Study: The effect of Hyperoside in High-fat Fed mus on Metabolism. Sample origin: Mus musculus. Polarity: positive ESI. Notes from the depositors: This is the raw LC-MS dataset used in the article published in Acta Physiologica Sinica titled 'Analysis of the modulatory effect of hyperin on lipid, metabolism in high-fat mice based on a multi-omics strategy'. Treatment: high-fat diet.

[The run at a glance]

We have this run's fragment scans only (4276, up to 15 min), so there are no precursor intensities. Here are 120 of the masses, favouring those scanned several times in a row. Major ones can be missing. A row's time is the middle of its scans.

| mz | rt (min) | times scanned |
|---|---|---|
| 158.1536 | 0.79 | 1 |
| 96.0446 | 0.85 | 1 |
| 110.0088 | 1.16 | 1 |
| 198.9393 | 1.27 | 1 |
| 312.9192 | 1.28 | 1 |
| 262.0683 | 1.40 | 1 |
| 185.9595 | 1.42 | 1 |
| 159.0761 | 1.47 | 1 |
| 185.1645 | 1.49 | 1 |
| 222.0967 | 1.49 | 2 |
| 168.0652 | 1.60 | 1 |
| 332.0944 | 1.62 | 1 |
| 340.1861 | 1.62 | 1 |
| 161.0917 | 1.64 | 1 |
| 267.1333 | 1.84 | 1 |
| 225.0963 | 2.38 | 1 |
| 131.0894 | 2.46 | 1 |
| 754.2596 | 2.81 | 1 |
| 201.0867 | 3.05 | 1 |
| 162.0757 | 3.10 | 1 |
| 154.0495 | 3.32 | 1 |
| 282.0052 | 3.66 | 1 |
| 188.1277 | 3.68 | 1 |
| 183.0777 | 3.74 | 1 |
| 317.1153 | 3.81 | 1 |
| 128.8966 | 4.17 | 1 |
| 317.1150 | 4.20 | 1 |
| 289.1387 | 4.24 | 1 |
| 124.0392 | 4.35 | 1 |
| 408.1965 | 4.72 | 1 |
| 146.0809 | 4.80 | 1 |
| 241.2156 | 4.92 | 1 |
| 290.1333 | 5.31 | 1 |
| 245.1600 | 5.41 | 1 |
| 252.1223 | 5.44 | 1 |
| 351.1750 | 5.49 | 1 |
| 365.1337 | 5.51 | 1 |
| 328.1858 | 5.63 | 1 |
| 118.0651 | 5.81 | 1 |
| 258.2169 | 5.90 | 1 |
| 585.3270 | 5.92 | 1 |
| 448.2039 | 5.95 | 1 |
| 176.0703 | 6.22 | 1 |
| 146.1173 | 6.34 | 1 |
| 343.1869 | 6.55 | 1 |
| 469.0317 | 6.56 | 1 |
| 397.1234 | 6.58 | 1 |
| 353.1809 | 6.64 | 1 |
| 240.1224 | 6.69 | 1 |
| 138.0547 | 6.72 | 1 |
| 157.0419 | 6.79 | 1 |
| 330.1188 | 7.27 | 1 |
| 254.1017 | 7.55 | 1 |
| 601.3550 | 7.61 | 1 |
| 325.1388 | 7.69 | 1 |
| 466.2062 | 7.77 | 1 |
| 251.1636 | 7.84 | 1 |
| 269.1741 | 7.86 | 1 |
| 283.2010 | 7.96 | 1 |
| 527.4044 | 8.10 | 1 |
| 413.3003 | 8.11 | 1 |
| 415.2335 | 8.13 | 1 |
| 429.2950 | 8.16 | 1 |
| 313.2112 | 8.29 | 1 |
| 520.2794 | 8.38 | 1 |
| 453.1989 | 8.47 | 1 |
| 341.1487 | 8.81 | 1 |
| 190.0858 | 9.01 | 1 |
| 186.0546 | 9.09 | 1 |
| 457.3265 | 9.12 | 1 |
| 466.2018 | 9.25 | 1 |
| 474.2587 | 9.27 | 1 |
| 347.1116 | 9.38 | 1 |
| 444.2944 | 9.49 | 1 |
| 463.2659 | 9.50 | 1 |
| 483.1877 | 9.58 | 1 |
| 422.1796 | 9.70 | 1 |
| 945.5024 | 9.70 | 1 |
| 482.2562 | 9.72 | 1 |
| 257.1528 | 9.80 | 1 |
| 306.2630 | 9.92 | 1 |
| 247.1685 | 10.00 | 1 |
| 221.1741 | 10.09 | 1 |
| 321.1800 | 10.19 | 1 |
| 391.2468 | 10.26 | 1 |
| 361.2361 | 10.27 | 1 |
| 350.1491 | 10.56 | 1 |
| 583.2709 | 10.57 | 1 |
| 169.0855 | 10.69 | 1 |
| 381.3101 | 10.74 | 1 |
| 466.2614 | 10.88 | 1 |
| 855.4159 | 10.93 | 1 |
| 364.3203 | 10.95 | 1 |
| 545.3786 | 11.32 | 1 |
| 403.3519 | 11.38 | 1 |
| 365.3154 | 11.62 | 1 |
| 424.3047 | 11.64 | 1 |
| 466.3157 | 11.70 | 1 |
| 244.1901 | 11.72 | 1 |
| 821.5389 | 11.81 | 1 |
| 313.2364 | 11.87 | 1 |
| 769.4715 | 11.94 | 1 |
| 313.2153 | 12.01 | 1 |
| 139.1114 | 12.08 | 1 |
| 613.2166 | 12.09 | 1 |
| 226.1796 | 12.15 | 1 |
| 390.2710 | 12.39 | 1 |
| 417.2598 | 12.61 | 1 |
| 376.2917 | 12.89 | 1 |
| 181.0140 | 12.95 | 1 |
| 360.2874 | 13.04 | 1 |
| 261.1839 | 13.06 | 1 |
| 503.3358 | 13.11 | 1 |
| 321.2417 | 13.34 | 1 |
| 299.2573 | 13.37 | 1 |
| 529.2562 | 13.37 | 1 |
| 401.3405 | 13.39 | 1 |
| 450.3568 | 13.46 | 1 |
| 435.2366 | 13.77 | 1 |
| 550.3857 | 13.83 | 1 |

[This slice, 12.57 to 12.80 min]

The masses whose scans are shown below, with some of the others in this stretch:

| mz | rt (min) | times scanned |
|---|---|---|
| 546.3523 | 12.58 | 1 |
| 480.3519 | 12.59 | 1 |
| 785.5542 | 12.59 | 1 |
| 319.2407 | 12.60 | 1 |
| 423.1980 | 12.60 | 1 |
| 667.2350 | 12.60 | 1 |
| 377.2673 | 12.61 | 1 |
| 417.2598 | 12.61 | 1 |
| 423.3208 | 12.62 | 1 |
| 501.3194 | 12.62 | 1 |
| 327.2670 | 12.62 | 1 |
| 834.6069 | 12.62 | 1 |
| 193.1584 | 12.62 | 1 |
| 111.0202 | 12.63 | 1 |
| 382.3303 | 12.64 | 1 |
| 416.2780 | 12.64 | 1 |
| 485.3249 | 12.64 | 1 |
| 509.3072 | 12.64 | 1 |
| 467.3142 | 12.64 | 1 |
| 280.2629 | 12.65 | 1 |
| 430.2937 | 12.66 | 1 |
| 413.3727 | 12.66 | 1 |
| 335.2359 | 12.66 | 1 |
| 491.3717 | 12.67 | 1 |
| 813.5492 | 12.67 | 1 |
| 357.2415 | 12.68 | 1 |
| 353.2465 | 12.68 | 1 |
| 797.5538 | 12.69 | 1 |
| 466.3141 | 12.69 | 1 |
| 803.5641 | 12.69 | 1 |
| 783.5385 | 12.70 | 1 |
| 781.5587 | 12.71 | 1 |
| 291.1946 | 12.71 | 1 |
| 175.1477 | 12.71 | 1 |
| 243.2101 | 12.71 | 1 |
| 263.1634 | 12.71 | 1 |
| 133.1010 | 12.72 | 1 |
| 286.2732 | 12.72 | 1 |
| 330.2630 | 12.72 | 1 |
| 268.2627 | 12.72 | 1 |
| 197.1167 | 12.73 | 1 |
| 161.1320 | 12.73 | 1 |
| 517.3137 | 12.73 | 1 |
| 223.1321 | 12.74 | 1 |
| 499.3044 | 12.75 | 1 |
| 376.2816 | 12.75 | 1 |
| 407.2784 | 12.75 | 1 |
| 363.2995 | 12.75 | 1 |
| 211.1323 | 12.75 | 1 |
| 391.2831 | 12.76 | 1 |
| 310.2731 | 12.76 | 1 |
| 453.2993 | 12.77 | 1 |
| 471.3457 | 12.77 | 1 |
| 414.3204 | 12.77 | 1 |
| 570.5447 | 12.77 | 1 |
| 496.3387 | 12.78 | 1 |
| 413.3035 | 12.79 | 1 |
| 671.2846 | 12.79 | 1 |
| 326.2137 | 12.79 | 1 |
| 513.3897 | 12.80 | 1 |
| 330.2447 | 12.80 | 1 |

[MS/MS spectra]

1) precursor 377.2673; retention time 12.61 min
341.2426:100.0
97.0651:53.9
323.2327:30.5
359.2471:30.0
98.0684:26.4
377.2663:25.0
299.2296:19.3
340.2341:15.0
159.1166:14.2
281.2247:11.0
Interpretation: Ion C23H37O4+, likely [M+H]+ of C23H36O4; structure open.

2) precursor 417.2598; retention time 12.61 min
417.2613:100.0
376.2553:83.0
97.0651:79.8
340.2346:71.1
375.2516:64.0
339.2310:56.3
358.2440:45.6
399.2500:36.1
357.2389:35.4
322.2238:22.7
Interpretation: Tentative composition C23H38NaO5+.
Peak formulas, by exact mass: 417.2613: C23H38NaO5+ (precursor); 399.2500: C23H36NaO4+; 375.2516: C21H36NaO4+; 357.2389: C21H34NaO3+; 339.2310: C23H31O2+; 97.0651: C6H9O+

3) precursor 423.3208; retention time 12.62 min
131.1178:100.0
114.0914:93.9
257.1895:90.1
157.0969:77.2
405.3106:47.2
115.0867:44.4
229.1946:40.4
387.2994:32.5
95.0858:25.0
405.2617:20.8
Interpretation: Ion C24H43N2O4+, likely [M+H]+ of C24H42N2O4; structure open.
Peak formulas, by exact mass: 405.3106: C24H41N2O3+; 387.2994: C24H39N2O2+; 229.1946: C17H25+; 157.0969: C7H13N2O2+; 131.1178: C6H15N2O+; 115.0867: C5H11N2O+; 114.0914: C6H12NO+; 95.0858: C7H11+

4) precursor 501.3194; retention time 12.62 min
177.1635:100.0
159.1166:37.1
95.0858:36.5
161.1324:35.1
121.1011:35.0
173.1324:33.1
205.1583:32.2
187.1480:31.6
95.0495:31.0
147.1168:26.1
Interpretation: The ion is C30H45O6+. Class: Prenol lipids.
Peak formulas, by exact mass: 205.1583: C14H21O+; 187.1480: C14H19+; 177.1635: C13H21+; 173.1324: C13H17+; 161.1324: C12H17+; 159.1166: C12H15+; 147.1168: C11H15+; 121.1011: C9H13+; 95.0858: C7H11+; 95.0495: C6H7O+

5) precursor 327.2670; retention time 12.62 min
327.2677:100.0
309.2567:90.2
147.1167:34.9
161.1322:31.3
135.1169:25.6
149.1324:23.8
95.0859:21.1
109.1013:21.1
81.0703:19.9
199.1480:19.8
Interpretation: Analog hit: Lithocholic acid | CC(CCC(=O)O)C1CCC2C3CCC4CC(O)CCC4(C)C3CCC12C | [M+H-2H2O]+ | delta -14.0157 | -CH2. That gives C23H35O+. The formula is firmer than the structure.
Peak formulas, by exact mass: 327.2677: C23H35O+ (precursor); 309.2567: C23H33+; 199.1480: C15H19+; 161.1322: C12H17+; 149.1324: C11H17+; 147.1167: C11H15+; 135.1169: C10H15+; 109.1013: C8H13+; 95.0859: C7H11+; 81.0703: C6H9+

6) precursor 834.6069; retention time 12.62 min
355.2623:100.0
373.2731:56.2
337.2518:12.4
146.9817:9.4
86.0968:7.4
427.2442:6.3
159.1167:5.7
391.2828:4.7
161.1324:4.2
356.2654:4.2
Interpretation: Tentative composition C48H84NO10+.
Peak formulas, by exact mass: 373.2731: C24H37O3+; 355.2623: C24H35O2+; 337.2518: C24H33O+; 161.1324: C12H17+; 159.1167: C12H15+

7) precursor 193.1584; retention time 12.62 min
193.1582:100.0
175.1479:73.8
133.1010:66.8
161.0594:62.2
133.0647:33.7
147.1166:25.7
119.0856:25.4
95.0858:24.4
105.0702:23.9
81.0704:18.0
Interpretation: The ion is C13H21O+.
Peak formulas, by exact mass: 193.1582: C13H21O+ (precursor); 175.1479: C13H19+; 147.1166: C11H15+; 133.1010: C10H13+; 119.0856: C9H11+; 105.0702: C8H9+; 95.0858: C7H11+; 81.0704: C6H9+

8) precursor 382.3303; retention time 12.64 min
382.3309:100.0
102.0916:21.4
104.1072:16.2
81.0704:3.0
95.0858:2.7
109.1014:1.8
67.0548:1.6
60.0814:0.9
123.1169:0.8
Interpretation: The ion is C23H44NO3+. Class: Fatty Acyls.
Peak formulas, by exact mass: 382.3309: C23H44NO3+ (precursor); 109.1014: C8H13+; 104.1072: C5H14NO+; 102.0916: C5H12NO+; 95.0858: C7H11+; 81.0704: C6H9+; 67.0548: C5H7+; 60.0814: C3H10N+

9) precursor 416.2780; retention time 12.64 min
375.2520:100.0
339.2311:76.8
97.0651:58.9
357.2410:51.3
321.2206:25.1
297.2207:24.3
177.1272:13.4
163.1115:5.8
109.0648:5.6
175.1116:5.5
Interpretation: Tentative composition C25H38NO4+.
Peak formulas, by exact mass: 375.2520: C23H35O4+; 339.2311: C23H31O2+; 321.2206: C23H29O+; 297.2207: C21H29O+; 177.1272: C12H17O+; 175.1116: C12H15O+; 163.1115: C11H15O+; 109.0648: C7H9O+; 97.0651: C6H9O+

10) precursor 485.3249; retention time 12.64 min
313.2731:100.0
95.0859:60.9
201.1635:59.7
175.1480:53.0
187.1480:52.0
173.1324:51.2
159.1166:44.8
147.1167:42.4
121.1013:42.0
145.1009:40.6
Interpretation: Level 3: related to the [M+H-H2O]+ ion of Asiatic Acid, CC1CCC2(C(=O)O)CCC3(C)C(=CCC4C5(C)CC(O)C(O)C(C)(CO)C5CCC43C)C2C1C, with +O -H2 (+13.9793 Da). Ion formula C30H45O5+. The scaffold is a hypothesis.
Peak formulas, by exact mass: 201.1635: C15H21+; 187.1480: C14H19+; 175.1480: C13H19+; 173.1324: C13H17+; 159.1166: C12H15+; 147.1167: C11H15+; 145.1009: C11H13+; 121.1013: C9H13+; 95.0859: C7H11+

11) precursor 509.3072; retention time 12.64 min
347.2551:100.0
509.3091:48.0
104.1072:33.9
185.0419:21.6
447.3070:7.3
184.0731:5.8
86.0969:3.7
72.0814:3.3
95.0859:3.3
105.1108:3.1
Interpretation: Ion C26H46NaO8+, likely [M+Na]+ of C26H46O8; structure open.
Peak formulas, by exact mass: 509.3091: C26H46NaO8+ (precursor); 447.3070: C25H44NaO5+; 347.2551: C20H36NaO3+; 185.0419: C6H10NaO5+

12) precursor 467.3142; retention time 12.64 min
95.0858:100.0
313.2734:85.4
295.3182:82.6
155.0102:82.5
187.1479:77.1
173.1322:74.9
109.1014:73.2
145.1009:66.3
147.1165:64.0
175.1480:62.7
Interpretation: The ion is C30H43O4+. Class: Prenol lipids.
Peak formulas, by exact mass: 313.2734: C19H37O3+; 187.1479: C14H19+; 175.1480: C13H19+; 173.1322: C13H17+; 147.1165: C11H15+; 145.1009: C11H13+; 109.1014: C8H13+; 95.0858: C7H11+

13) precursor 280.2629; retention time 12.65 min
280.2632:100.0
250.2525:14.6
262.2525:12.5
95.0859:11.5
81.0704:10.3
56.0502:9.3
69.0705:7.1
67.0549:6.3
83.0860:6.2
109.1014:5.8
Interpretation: A weak lead: SPB 18:2;O2, C18H35NO2, [M+H-H2O]+.
Peak formulas, by exact mass: 280.2632: C18H34NO+ (precursor); 262.2525: C18H32N+; 250.2525: C17H32N+; 109.1014: C8H13+; 95.0859: C7H11+; 83.0860: C6H11+; 81.0704: C6H9+; 69.0705: C5H9+; 67.0549: C5H7+; 56.0502: C3H6N+

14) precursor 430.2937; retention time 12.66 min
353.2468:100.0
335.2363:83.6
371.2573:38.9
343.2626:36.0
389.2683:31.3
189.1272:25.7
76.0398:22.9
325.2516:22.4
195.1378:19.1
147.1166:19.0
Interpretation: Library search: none. Ranked ion formulas (unconfirmed): C26H40NO4+ 0.83. If C26H40NO4+: assigned ions: 389.2683 C24H37O4+, 371.2573 C24H35O3+, 353.2468 C24H33O2+, 343.2626 C23H35O2+, 335.2363 C24H31O+, 325.2516 C23H33O+, 195.1378 C12H19O2+, 189.1272 C13H17O+, 147.1166 C11H15+, 76.0398 C2H6NO2+.

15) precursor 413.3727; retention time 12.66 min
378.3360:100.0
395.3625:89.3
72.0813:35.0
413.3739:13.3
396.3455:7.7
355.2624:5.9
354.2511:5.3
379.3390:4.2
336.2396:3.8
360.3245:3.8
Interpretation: Ion C24H49N2O3+, likely [M+H]+ of C24H48N2O3; structure open.
Peak formulas, by exact mass: 413.3739: C24H49N2O3+ (precursor); 395.3625: C24H47N2O2+; 378.3360: C24H44NO2+; 72.0813: C4H10N+

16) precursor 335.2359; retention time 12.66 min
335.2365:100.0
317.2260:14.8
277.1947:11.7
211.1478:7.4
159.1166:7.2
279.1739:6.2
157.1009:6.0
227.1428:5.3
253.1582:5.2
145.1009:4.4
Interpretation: The ion is C24H31O+.
Peak formulas, by exact mass: 335.2365: C24H31O+ (precursor); 317.2260: C24H29+; 279.1739: C20H23O+; 277.1947: C21H25+; 253.1582: C18H21O+; 227.1428: C16H19O+; 211.1478: C16H19+; 159.1166: C12H15+; 157.1009: C12H13+; 145.1009: C11H13+

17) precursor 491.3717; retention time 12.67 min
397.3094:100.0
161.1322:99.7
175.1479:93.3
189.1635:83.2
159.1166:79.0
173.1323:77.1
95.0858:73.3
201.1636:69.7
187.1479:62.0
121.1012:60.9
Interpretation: Ion C30H51O5+, likely [M+H]+ of C30H50O5; structure open. Class: Prenol lipids.
Peak formulas, by exact mass: 397.3094: C27H41O2+; 201.1636: C15H21+; 189.1635: C14H21+; 187.1479: C14H19+; 175.1479: C13H19+; 173.1323: C13H17+; 161.1322: C12H17+; 159.1166: C12H15+; 121.1012: C9H13+; 95.0858: C7H11+

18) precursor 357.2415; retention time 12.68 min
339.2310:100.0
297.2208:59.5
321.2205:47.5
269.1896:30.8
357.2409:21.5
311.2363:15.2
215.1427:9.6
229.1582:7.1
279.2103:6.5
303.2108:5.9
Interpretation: Level 3: related to the [M+H]+ ion of hydroxyprogesterone, CC(=O)C1(O)CCC2C3CCC4=CC(=O)CCC4(C)C3CCC21C, with +C2H2 (+26.0157 Da). Ion C23H33O3+, neutral C23H32O3. The formula is firmer than the structure.
Peak formulas, by exact mass: 357.2409: C23H33O3+ (precursor); 339.2310: C23H31O2+; 321.2205: C23H29O+; 311.2363: C22H31O+; 303.2108: C23H27+; 297.2208: C21H29O+; 279.2103: C21H27+; 269.1896: C19H25O+; 229.1582: C16H21O+; 215.1427: C15H19O+

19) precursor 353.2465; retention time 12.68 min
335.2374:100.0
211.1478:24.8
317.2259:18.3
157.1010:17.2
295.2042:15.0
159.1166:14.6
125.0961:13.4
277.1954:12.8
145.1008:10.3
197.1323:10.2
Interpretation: The ion is C24H33O2+. Class: Steroids and steroid derivatives.
Peak formulas, by exact mass: 335.2374: C24H31O+; 317.2259: C24H29+; 277.1954: C21H25+; 211.1478: C16H19+; 197.1323: C15H17+; 159.1166: C12H15+; 157.1010: C12H13+; 145.1008: C11H13+; 125.0961: C8H13O+

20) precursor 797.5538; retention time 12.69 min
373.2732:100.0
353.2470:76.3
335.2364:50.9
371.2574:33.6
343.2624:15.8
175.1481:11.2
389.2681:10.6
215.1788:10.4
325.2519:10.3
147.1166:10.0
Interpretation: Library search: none. No formula scored well. Small ions: 147.1166 C11H15+.

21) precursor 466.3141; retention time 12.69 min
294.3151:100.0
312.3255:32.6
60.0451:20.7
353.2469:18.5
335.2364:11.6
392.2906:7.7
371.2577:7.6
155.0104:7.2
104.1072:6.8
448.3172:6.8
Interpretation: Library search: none. Ranked ion formulas (unconfirmed): C26H44NO6+ 0.29. Small ions: 104.1072 C5H14NO+.

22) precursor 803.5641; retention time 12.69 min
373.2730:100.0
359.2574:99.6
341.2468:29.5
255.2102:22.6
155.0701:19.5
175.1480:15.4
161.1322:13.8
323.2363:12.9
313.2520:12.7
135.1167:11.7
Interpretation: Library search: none. No formula scored well. Small ions: 161.1322 C12H17+, 155.0701 C8H11O3+, 135.1167 C10H15+.

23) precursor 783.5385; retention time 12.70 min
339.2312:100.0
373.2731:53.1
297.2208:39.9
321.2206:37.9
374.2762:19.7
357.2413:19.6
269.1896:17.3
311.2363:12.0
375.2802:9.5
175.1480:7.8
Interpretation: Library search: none. No formula scored well.

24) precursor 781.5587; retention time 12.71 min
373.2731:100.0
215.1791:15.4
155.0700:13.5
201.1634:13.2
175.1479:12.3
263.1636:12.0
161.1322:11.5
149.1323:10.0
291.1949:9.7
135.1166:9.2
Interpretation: Tentative composition C48H77O8+.
Peak formulas, by exact mass: 373.2731: C24H37O3+; 291.1949: C18H27O3+; 263.1636: C16H23O3+; 215.1791: C16H23+; 201.1634: C15H21+; 175.1479: C13H19+; 161.1322: C12H17+; 155.0700: C8H11O3+; 149.1323: C11H17+; 135.1166: C10H15+

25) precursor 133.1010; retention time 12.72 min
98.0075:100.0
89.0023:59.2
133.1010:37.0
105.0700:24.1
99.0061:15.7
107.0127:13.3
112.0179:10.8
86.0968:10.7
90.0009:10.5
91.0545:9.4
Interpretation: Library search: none. No formula scored well. Losses from the precursor: C2H4 to 105.0700. Small ions: 105.0700 C8H9+, 91.0545 C7H7+.

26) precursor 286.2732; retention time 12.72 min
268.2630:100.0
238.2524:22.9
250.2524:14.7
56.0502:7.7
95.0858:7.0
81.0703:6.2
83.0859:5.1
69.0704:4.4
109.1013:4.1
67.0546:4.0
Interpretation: Ion C17H36NO2+, likely [M+H]+ of C17H35NO2; structure open. Class: Organooxygen compounds.
Peak formulas, by exact mass: 268.2630: C17H34NO+; 250.2524: C17H32N+; 238.2524: C16H32N+; 109.1013: C8H13+; 95.0858: C7H11+; 83.0859: C6H11+; 81.0703: C6H9+; 69.0704: C5H9+; 56.0502: C3H6N+

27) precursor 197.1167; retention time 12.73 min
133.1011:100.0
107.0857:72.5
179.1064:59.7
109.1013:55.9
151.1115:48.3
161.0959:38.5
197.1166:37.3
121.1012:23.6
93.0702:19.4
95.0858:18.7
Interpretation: Likely Loliolide, CC1(C)CC(O)CC2(C)OC(=O)C=C12 (C11H16O3, [M+H]+).
Structure candidates for C11H16O3 [M+H]+, most likely first: Loliolide, CC1(C)CC(O)CC2(C)OC(=O)C=C12, p=70%; 9-ethyl-8-hydroxy-4-oxatricyclo[5.2.1.02,6]decan-3-one, CCC1C(O)C2CC1C1C(=O)OCC21, p=5%; 8-ethyl-9-hydroxy-4-oxatricyclo[5.2.1.02,6]decan-3-one, CCC1C(O)C2CC1C1COC(=O)C21, p=4%; 8-hydroxy-5,5-dimethyl-4-oxatricyclo[5.2.1.02,6]decan-3-one, CC1(C)OC(=O)C2C3CC(O)C(C3)C21, p=4%; none of these, p=17%
Peak formulas, by exact mass: 197.1166: C11H17O3+ (precursor); 179.1064: C11H15O2+; 161.0959: C11H13O+; 151.1115: C10H15O+; 133.1011: C10H13+; 121.1012: C9H13+; 109.1013: C8H13+; 107.0857: C8H11+; 95.0858: C7H11+; 93.0702: C7H9+

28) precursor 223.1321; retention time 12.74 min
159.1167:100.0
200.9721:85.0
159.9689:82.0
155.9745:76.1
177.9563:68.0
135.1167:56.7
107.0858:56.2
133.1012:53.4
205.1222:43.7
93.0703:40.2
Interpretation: Tentative composition C13H19O3+. The call may need more than this one scan.
Peak formulas, by exact mass: 205.1222: C13H17O2+; 159.1167: C12H15+; 135.1167: C10H15+; 133.1012: C10H13+; 107.0858: C8H11+; 93.0703: C7H9+

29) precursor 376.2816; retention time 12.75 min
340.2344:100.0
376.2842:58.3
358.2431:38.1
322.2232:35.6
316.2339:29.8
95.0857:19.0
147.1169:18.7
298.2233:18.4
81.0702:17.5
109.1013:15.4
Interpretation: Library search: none. No formula scored well. Small ions: 147.1169 C11H15+, 109.1013 C8H13+, 95.0857 C7H11+, 81.0702 C6H9+.

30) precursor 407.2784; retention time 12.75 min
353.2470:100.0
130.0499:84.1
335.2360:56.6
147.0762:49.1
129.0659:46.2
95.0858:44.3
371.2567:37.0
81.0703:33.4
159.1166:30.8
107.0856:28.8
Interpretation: Ion C24H39O5+, likely [M+H]+ of C24H38O5; structure open. Class: Steroids and steroid derivatives.
Peak formulas, by exact mass: 353.2470: C24H33O2+; 335.2360: C24H31O+; 159.1166: C12H15+; 107.0856: C8H11+; 95.0858: C7H11+; 81.0703: C6H9+

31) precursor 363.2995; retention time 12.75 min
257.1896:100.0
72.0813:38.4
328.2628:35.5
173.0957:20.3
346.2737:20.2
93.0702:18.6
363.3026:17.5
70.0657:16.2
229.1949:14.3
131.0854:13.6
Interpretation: Tentative composition C22H39N2O2+.
Peak formulas, by exact mass: 363.3026: C22H39N2O2+ (precursor); 346.2737: C22H36NO2+; 328.2628: C22H34NO+; 229.1949: C17H25+; 173.0957: C12H13O+; 131.0854: C10H11+; 93.0702: C7H9+; 72.0813: C4H10N+; 70.0657: C4H8N+

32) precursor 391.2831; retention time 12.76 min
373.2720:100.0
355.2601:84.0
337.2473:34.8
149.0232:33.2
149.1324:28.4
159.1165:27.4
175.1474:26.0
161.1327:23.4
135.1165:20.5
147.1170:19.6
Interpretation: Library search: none. No formula scored well. Small ions: 161.1327 C12H17+, 159.1165 C12H15+, 149.1324 C11H17+, 147.1170 C11H15+, 135.1165 C10H15+.

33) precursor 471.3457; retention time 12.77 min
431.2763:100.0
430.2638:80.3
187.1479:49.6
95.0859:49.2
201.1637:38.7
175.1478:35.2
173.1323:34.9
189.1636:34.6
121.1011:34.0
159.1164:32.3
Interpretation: The ion is C30H47O4+. Class: Prenol lipids.
Peak formulas, by exact mass: 201.1637: C15H21+; 189.1636: C14H21+; 187.1479: C14H19+; 175.1478: C13H19+; 173.1323: C13H17+; 159.1164: C12H15+; 121.1011: C9H13+; 95.0859: C7H11+

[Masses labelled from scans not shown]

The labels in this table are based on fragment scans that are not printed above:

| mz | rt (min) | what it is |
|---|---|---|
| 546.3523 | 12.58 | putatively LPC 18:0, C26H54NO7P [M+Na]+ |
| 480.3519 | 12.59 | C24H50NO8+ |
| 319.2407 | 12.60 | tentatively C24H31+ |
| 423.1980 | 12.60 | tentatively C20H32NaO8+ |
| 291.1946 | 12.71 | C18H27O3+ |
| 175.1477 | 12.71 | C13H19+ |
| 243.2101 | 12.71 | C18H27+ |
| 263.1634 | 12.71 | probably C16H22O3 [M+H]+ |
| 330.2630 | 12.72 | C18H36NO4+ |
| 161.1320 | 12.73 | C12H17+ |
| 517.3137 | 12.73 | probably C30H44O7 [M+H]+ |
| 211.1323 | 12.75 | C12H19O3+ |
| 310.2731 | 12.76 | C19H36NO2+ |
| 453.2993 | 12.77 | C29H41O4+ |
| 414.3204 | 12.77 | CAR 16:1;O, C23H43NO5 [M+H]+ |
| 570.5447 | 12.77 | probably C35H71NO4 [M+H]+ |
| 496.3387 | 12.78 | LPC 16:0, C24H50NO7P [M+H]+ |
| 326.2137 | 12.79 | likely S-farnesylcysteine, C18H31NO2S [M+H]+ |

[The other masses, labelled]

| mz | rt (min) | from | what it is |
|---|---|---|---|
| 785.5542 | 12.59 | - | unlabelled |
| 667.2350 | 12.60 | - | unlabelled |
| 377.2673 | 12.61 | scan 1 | probably C23H36O4 [M+H]+ |
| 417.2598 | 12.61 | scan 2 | tentatively C23H38NaO5+ |
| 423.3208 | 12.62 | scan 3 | probably C24H42N2O4 [M+H]+ |
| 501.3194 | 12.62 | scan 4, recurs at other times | C30H45O6+ (perhaps background, or a peak's tail) |
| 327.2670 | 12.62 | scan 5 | C23H35O+ |
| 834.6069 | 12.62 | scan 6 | tentatively C48H84NO10+ |
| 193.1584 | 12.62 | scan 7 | C13H21O+ |
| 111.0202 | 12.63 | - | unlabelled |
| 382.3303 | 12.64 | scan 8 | C23H44NO3+ |
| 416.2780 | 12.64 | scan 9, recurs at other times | tentatively C25H38NO4+ (perhaps background, or a peak's tail) |
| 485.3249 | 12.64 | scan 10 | C30H45O5+ |
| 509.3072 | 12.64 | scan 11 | probably C26H46O8 [M+Na]+ |
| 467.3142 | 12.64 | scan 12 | C30H43O4+ |
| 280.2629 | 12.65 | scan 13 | tentatively SPB 18:2;O2, C18H35NO2 [M+H-H2O]+ |
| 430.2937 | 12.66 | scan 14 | unlabelled |
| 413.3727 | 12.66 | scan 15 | probably C24H48N2O3 [M+H]+ |
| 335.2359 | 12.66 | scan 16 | C24H31O+ |
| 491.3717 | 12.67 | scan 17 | probably C30H50O5 [M+H]+ |
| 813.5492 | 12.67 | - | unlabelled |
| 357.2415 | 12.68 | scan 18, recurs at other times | probably C23H32O3 [M+H]+ (perhaps background, or a peak's tail) |
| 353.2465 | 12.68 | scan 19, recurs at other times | C24H33O2+ (perhaps background, or a peak's tail) |
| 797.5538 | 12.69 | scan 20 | unlabelled |
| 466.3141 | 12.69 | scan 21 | unlabelled |
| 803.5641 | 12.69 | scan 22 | unlabelled |
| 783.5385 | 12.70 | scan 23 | unlabelled |
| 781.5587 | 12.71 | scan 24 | tentatively C48H77O8+ |
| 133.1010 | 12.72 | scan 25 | unlabelled |
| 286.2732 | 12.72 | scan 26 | probably C17H35NO2 [M+H]+ |
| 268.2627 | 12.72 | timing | probably [M+H-H2O]+ of the molecule that gives 286.2732 (C17H35NO2) |
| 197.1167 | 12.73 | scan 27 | likely Loliolide, C11H16O3 [M+H]+ |
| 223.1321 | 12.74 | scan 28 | tentatively C13H19O3+ |
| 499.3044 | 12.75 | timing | probably [M+H-H2O]+ of the molecule that gives 517.3137 (C30H44O7) |
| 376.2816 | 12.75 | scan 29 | unlabelled |
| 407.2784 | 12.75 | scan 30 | probably C24H38O5 [M+H]+ |
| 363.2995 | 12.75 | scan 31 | tentatively C22H39N2O2+ |
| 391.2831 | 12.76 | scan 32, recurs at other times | unlabelled (perhaps background, or a peak's tail) |
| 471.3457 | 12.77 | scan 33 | C30H47O4+ |
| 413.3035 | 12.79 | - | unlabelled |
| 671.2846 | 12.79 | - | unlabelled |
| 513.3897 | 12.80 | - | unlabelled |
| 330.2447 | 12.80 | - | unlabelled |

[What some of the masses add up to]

- At 12.72 min, 2 masses probably come from one molecule, C17H35NO2: 286.2732 [M+H]+ and 268.2627 [M+H-H2O]+.
- At 12.73 min, 2 masses probably come from one molecule, C30H44O7: 517.3137 [M+H]+ and 499.3044 [M+H-H2O]+.